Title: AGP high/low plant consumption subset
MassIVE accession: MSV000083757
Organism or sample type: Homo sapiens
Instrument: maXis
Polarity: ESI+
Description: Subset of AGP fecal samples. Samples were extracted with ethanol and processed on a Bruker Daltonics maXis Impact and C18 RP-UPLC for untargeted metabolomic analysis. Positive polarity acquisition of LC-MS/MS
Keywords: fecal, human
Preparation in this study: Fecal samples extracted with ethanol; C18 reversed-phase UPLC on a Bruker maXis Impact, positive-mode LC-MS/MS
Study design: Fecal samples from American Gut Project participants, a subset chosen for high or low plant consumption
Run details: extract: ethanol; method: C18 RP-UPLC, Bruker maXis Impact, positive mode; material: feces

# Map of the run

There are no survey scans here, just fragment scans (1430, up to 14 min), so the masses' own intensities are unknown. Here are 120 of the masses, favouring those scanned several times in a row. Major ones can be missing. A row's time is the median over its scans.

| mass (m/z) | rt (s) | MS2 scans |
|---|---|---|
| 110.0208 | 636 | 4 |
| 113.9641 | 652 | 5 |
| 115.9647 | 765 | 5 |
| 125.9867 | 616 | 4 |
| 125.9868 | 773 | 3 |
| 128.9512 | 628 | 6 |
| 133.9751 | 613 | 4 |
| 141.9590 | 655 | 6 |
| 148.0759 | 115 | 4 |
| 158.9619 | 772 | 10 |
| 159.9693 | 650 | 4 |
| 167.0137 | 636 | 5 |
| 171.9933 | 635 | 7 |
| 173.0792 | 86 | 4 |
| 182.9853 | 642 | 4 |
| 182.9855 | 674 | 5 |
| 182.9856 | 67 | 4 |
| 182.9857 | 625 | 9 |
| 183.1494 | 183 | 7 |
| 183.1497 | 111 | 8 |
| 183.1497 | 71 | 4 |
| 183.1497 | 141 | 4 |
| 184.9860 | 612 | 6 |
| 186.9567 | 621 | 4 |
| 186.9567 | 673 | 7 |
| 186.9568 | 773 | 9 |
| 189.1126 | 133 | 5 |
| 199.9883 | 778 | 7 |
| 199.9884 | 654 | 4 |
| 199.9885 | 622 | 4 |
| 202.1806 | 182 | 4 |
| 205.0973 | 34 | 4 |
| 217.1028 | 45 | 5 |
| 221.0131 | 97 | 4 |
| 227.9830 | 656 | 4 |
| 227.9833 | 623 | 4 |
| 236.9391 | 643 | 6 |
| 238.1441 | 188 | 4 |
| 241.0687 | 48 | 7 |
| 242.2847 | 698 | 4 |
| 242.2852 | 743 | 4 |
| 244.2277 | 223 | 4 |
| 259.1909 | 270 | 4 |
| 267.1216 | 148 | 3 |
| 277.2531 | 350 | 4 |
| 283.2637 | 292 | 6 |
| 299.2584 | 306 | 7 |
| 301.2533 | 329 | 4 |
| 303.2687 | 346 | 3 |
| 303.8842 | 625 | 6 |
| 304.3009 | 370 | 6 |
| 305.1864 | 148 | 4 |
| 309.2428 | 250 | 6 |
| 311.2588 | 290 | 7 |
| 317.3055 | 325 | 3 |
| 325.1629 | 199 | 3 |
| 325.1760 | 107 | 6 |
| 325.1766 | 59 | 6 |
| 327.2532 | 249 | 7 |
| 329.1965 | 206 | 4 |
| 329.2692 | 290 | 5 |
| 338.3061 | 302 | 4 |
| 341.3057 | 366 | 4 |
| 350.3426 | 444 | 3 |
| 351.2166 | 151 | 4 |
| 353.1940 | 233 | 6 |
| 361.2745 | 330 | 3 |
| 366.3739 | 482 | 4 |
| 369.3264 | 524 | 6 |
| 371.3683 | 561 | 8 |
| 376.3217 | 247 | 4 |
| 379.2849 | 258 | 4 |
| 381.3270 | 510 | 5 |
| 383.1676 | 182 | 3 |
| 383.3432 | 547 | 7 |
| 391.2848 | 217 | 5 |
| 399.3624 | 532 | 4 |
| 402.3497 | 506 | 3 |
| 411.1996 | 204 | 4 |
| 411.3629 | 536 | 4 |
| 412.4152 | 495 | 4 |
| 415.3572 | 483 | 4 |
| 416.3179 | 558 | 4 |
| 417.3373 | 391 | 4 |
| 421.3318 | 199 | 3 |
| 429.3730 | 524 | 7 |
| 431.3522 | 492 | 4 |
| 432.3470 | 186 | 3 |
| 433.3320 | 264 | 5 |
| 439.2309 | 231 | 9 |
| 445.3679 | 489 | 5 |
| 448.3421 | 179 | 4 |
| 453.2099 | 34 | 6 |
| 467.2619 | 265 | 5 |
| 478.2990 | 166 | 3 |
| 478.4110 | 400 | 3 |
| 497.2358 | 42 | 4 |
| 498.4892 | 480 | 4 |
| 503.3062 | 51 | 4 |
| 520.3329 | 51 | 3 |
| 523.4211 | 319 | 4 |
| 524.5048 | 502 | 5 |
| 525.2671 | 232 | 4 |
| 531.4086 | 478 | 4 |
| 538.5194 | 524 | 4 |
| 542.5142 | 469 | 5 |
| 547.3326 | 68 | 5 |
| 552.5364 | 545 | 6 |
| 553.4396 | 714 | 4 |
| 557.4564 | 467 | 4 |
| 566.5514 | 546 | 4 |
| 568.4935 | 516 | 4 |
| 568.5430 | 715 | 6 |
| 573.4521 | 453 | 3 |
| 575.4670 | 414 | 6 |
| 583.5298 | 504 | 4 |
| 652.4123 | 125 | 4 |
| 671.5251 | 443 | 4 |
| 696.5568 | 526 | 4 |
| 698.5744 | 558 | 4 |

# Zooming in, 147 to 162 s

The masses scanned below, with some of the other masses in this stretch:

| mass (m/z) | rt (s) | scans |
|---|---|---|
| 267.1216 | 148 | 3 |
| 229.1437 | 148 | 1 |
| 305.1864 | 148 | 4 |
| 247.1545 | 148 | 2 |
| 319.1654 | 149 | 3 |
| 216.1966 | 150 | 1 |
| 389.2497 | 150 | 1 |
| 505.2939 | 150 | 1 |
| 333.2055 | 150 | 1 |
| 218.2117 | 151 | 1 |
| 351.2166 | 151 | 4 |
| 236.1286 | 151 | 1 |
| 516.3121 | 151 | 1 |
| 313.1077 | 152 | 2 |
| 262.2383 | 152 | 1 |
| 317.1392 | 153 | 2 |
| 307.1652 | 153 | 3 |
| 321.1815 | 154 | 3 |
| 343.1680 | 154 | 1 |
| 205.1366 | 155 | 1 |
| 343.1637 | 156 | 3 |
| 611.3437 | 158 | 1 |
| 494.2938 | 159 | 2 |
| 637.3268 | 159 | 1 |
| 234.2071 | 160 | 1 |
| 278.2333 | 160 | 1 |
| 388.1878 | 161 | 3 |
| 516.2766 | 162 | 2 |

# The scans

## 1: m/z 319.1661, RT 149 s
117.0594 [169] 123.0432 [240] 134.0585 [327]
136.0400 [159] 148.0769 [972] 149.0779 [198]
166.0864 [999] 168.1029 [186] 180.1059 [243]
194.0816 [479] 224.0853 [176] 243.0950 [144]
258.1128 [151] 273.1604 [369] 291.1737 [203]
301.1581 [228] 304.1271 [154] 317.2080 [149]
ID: Tentative composition C17H23N2O4+. Confidence 0.57.
Ranked candidates for C17H22N2O4 [M+H]+: 0.21 CCc1c(Cc2[nH]c(C(=O)O)c(C)c2CC)[nH]c(C(=O)O)c1C; 0.79 not listed
Peak assignments: m/z 136.0400 C7H6NO2+ (C10H17NO2 lost); m/z 148.0769 C9H10NO+ (C8H13NO3 lost); m/z 166.0864 C9H12NO2+ (C8H11NO2 lost); m/z 168.1029 C9H14NO2+ (C8H9NO2 lost); m/z 194.0816 C10H12NO3+ (C7H11NO lost); m/z 258.1128 C15H16NO3+ (C2H7NO lost); m/z 273.1604 C16H21N2O2+ (CH2O2 lost)

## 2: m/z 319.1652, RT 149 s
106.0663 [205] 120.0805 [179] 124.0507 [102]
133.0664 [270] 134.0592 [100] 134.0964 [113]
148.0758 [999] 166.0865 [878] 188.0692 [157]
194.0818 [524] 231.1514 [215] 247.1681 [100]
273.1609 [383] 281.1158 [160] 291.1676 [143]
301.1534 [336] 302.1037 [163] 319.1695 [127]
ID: C17H23N2O4+; most likely C17H22N2O4 as [M+H]+. No structure assigned. Confidence 0.87.
Peak assignments: m/z 106.0663 C7H8N+; m/z 120.0805 C8H10N+ (C9H13NO4 lost); m/z 134.0964 C9H12N+ (C8H11NO4 lost); m/z 148.0758 C9H10NO+ (C8H13NO3 lost); m/z 166.0865 C9H12NO2+ (C8H11NO2 lost); m/z 194.0818 C10H12NO3+ (C7H11NO lost); m/z 273.1609 C16H21N2O2+ (CH2O2 lost); m/z 319.1695 precursor

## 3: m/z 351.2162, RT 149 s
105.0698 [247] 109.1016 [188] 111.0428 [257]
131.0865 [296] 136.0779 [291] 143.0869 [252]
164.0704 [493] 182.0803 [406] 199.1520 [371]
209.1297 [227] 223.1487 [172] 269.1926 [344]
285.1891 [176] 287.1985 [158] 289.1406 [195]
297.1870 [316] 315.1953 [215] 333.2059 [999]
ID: Tentative composition C20H31O5+.

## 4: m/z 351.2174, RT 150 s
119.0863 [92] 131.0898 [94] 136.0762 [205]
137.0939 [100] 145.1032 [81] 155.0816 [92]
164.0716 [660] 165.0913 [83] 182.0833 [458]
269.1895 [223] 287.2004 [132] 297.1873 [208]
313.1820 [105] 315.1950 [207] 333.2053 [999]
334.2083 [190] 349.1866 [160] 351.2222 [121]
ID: C20H31O5+; most likely C20H30O5 as [M+H]+. No structure assigned.

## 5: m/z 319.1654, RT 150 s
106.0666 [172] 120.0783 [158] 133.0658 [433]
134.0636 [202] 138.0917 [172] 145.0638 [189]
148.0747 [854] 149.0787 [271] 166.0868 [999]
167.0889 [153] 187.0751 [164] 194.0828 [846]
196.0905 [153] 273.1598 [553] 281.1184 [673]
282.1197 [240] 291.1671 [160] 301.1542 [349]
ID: Ion formula C17H23N2O4+; adduct and structure open. A better scan would help confirm this.

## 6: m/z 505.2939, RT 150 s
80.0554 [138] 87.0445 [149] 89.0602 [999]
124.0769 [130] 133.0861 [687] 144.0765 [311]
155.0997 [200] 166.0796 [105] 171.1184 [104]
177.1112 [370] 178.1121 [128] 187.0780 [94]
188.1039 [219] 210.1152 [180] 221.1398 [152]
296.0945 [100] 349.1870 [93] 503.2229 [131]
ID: Small ions: 133.0861 C6H13O3+, 89.0602 C4H9O2+, 87.0445 C4H7O2+. Often a marker: 133.0861 (polyethylene glycol unit), 89.0602 (polyethylene glycol unit); isomers are possible.

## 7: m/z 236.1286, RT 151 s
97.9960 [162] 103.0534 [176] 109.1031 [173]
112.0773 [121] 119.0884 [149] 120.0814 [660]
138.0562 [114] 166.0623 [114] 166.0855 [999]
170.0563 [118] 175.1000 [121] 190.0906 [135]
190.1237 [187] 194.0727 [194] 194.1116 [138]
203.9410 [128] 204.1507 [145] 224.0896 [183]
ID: C13H18NO3+; most likely C13H17NO3 as [M+H]+. No structure assigned.

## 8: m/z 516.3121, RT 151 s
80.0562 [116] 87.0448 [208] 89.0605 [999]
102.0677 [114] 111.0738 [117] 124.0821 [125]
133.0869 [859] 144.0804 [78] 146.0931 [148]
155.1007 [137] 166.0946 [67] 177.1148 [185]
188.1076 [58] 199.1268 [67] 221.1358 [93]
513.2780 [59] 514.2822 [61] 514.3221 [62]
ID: Small ions: 146.0931 C5H12N3O2+, 133.0869 C6H13O3+, 89.0605 C4H9O2+, 87.0448 C4H7O2+. Often a marker: 133.0869 (polyethylene glycol unit), 89.0605 (polyethylene glycol unit); isomers are possible.

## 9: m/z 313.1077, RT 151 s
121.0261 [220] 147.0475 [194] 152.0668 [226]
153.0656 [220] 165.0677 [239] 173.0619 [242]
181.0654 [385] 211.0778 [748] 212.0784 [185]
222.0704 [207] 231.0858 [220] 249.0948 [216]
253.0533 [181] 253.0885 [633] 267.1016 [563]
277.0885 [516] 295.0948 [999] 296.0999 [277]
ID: Ion formula C18H17O5+; adduct and structure open. Much of the strong signal is not assigned to this ion.

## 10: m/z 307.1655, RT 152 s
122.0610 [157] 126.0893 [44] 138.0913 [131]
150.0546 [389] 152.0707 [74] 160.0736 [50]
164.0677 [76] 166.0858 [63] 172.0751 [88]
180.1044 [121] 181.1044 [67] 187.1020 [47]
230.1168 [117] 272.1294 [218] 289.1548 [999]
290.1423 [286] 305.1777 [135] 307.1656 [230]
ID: Tentative composition C16H23N2O4+. The call may need more than this one scan.

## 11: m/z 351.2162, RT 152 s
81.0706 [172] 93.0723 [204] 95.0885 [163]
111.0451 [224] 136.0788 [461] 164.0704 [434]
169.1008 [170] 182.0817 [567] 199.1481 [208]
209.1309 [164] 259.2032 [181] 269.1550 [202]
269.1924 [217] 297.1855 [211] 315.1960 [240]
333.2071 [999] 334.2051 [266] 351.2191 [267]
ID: Losses from the precursor: H2O to 333.2071, 2 H2O to 315.1960, 3 H2O to 297.1855. Small ions: 81.0706 C6H9+.

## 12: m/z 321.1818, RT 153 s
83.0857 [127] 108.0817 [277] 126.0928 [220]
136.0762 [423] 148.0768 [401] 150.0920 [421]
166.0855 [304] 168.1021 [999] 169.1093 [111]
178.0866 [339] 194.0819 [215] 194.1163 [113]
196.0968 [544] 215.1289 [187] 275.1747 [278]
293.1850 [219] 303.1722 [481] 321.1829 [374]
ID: C17H25N2O4+; most likely C17H24N2O4 as [M+H]+. No structure assigned. Confidence 0.87.
Peak assignments: m/z 83.0857 C6H11+; m/z 108.0817 C7H10N+; m/z 126.0928 C7H12NO+ (C10H13NO3 lost); m/z 136.0762 C8H10NO+ (C9H15NO3 lost); m/z 148.0768 C9H10NO+ (C8H15NO3 lost); m/z 150.0920 C9H12NO+ (C8H13NO3 lost); m/z 168.1021 C9H14NO2+ (C8H11NO2 lost); m/z 178.0866 C10H12NO2+ (C7H13NO2 lost); m/z 194.0819 C10H12NO3+ (C7H13NO lost); m/z 196.0968 C10H14NO3+ (C7H11NO lost); m/z 215.1289 C11H19O4+ (C6H6N2 lost); m/z 303.1722 C17H23N2O3+ (H2O lost); m/z 321.1829 precursor

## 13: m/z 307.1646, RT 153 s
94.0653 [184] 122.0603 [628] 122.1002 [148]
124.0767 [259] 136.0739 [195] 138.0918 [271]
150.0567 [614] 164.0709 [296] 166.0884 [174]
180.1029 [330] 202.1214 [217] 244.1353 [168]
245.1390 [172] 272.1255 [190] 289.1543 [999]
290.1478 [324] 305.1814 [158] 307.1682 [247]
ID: Tentative composition C16H23N2O4+. The call may need more than this one scan.

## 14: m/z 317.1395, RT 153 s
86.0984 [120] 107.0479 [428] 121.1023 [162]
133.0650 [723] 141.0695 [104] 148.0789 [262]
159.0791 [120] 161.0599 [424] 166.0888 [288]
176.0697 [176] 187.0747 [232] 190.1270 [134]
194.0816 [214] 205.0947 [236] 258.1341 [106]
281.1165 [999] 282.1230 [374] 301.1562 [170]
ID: Small ions: 133.0650 C9H9O+.

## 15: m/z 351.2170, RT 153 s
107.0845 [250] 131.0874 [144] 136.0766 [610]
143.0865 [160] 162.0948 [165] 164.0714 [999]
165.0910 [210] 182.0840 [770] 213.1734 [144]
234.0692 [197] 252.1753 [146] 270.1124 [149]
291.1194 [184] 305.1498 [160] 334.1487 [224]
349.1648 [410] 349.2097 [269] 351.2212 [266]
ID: Tentative composition C20H31O5+. Much of the strong signal is not assigned to this ion.

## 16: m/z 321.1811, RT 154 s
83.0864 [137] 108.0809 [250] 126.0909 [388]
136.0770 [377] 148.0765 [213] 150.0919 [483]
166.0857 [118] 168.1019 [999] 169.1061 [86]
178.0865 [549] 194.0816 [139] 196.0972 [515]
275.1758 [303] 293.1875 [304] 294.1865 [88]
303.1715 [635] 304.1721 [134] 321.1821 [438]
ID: C17H25N2O4+; most likely C17H24N2O4 as [M+H]+. No structure assigned. Confidence 0.90.
Peak assignments: m/z 83.0864 C6H11+; m/z 108.0809 C7H10N+; m/z 126.0909 C7H12NO+ (C10H13NO3 lost); m/z 136.0770 C8H10NO+ (C9H15NO3 lost); m/z 148.0765 C9H10NO+ (C8H15NO3 lost); m/z 150.0919 C9H12NO+ (C8H13NO3 lost); m/z 168.1019 C9H14NO2+ (C8H11NO2 lost); m/z 178.0865 C10H12NO2+ (C7H13NO2 lost); m/z 194.0816 C10H12NO3+ (C7H13NO lost); m/z 196.0972 C10H14NO3+ (C7H11NO lost); m/z 275.1758 C16H23N2O2+ (CH2O2 lost); m/z 293.1875 C16H25N2O3+ (CO lost); m/z 303.1715 C17H23N2O3+ (H2O lost); m/z 321.1821 precursor

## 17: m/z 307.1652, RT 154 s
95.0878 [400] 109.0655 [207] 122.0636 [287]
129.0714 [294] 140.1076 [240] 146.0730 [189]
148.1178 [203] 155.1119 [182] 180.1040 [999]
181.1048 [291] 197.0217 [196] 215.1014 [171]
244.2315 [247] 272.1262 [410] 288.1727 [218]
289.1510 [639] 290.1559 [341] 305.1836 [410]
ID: Tentative composition C16H23N2O4+. The call may need more than this one scan. Much of the strong signal is not assigned to this ion.

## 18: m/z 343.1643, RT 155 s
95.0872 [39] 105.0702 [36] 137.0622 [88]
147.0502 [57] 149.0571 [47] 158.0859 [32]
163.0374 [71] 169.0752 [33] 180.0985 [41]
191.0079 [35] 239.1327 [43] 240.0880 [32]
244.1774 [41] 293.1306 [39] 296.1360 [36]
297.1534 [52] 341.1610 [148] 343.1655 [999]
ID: Elutes with scan 12, and together they fit one molecule, C17H24N2O4, as [M+H]+ there and [M+Na]+ here. The ion is then C17H24N2NaO4+.

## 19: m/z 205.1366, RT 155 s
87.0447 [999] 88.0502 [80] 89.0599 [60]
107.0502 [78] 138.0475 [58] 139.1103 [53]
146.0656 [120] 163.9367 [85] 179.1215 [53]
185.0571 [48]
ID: Unassigned.

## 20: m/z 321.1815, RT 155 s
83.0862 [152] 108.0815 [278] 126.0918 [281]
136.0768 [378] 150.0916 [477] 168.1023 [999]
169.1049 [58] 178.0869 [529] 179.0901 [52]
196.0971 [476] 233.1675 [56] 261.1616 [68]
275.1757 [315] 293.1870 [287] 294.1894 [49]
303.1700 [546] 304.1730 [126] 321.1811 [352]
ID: C17H25N2O4+; most likely C17H24N2O4 as [M+H]+. No structure assigned. Confidence 0.92.
Peak assignments: m/z 83.0862 C6H11+; m/z 108.0815 C7H10N+; m/z 126.0918 C7H12NO+ (C10H13NO3 lost); m/z 136.0768 C8H10NO+ (C9H15NO3 lost); m/z 150.0916 C9H12NO+ (C8H13NO3 lost); m/z 168.1023 C9H14NO2+ (C8H11NO2 lost); m/z 178.0869 C10H12NO2+ (C7H13NO2 lost); m/z 196.0971 C10H14NO3+ (C7H11NO lost); m/z 261.1616 C15H21N2O2+ (C2H4O2 lost); m/z 275.1757 C16H23N2O2+ (CH2O2 lost); m/z 293.1870 C16H25N2O3+ (CO lost); m/z 321.1811 precursor

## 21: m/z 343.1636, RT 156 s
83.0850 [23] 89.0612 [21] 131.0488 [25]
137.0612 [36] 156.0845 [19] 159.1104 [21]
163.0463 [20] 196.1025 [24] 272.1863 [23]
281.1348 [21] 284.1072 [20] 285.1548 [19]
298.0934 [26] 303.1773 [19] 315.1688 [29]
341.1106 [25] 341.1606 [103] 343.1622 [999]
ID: Elutes with scan 12, and the two masses fit one molecule, C17H24N2O4, as [M+H]+ there and [M+Na]+ here. From this scan alone: Losses from the precursor: CO to 315.1688.

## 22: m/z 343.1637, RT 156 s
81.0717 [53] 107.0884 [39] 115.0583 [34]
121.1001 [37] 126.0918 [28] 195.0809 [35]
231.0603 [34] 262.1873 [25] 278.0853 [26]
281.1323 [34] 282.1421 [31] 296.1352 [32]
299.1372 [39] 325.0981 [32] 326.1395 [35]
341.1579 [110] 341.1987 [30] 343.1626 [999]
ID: Appears at about the same time as scan 12, and the two masses fit one molecule, C17H24N2O4, as [M+H]+ there and [M+Na]+ here. The ion is then C17H24N2NaO4+.

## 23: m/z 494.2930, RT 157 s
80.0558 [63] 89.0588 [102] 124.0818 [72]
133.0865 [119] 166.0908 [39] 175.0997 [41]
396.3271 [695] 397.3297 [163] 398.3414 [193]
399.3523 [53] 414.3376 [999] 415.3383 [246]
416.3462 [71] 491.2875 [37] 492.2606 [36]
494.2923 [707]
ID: Losses from the precursor: SO3 to 414.3376. Small ions: 133.0865 C6H13O3+.

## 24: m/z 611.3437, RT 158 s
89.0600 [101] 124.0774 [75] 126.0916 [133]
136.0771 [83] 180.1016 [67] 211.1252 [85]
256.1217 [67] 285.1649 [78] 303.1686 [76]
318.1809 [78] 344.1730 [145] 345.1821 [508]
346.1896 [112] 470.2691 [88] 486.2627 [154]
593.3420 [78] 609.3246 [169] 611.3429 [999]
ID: Tentative composition C33H47N4O7+. The call may need more than this one scan. Confidence 0.70.
Peak assignments: m/z 126.0916 C7H12NO+; m/z 136.0771 C8H10NO+; m/z 180.1016 C8H12N4O+•; m/z 256.1217 C15H16N2O2+•; m/z 285.1649 C22H21+; m/z 345.1821 C19H25N2O4+; m/z 346.1896 C19H26N2O4+•; m/z 470.2691 C28H38O6+•; m/z 486.2627 C26H36N3O6+ (C7H11NO lost); m/z 611.3429 precursor

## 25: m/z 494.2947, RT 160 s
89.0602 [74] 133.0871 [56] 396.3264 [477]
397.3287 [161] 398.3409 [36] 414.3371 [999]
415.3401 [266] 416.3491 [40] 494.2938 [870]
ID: C27H44NO5S+; most likely C27H43NO5S as [M+H]+. No structure assigned. Confidence 0.81.
Peak assignments: m/z 414.3371 C27H44NO2+ (SO3 lost); m/z 494.2938 precursor

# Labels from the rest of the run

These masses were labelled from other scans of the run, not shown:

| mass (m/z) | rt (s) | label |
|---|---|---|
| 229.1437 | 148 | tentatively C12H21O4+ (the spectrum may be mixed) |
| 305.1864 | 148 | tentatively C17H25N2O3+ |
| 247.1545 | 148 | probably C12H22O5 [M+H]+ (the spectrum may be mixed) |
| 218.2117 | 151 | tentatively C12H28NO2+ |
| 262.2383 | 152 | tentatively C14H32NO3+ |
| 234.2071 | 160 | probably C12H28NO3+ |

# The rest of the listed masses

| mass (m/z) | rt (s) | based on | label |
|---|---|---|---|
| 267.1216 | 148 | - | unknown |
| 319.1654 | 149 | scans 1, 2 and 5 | probably C17H22N2O4 [M+H]+ |
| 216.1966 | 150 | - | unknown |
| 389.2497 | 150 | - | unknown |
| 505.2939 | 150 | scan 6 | unknown |
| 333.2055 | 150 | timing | probably [M+H-H2O]+ of the molecule that gives 351.2166 (C20H30O5) |
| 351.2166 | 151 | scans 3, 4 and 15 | probably C20H30O5 [M+H]+ |
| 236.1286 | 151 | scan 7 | probably C13H17NO3 [M+H]+ |
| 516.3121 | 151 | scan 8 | unknown |
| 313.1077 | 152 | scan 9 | probably C18H17O5+ (the spectrum may be mixed) |
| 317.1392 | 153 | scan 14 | unknown |
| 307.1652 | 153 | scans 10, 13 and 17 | tentatively C16H23N2O4+ |
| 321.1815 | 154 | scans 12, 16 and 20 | probably C17H24N2O4 [M+H]+ |
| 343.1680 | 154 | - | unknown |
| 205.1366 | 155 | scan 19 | unknown |
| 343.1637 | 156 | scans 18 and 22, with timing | probably [M+Na]+ of the molecule that gives 321.1815 (C17H24N2O4) |
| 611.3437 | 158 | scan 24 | tentatively C33H47N4O7+ |
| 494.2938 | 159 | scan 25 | probably C27H43NO5S [M+H]+ |
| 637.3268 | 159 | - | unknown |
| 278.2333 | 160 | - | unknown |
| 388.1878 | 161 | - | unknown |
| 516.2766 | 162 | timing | probably [M+Na]+ of the molecule that gives 494.2938 (C27H43NO5S) |

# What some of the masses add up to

- At 151 s, 2 masses probably come from one molecule, C20H30O5: 351.2166 [M+H]+ and 333.2055 [M+H-H2O]+.
- At 154 s, 2 masses probably come from one molecule, C17H24N2O4: 321.1815 [M+H]+ and 343.1637 [M+Na]+.
- At 159 s, 2 masses probably come from one molecule, C27H43NO5S: 494.2938 [M+H]+ and 516.2766 [M+Na]+.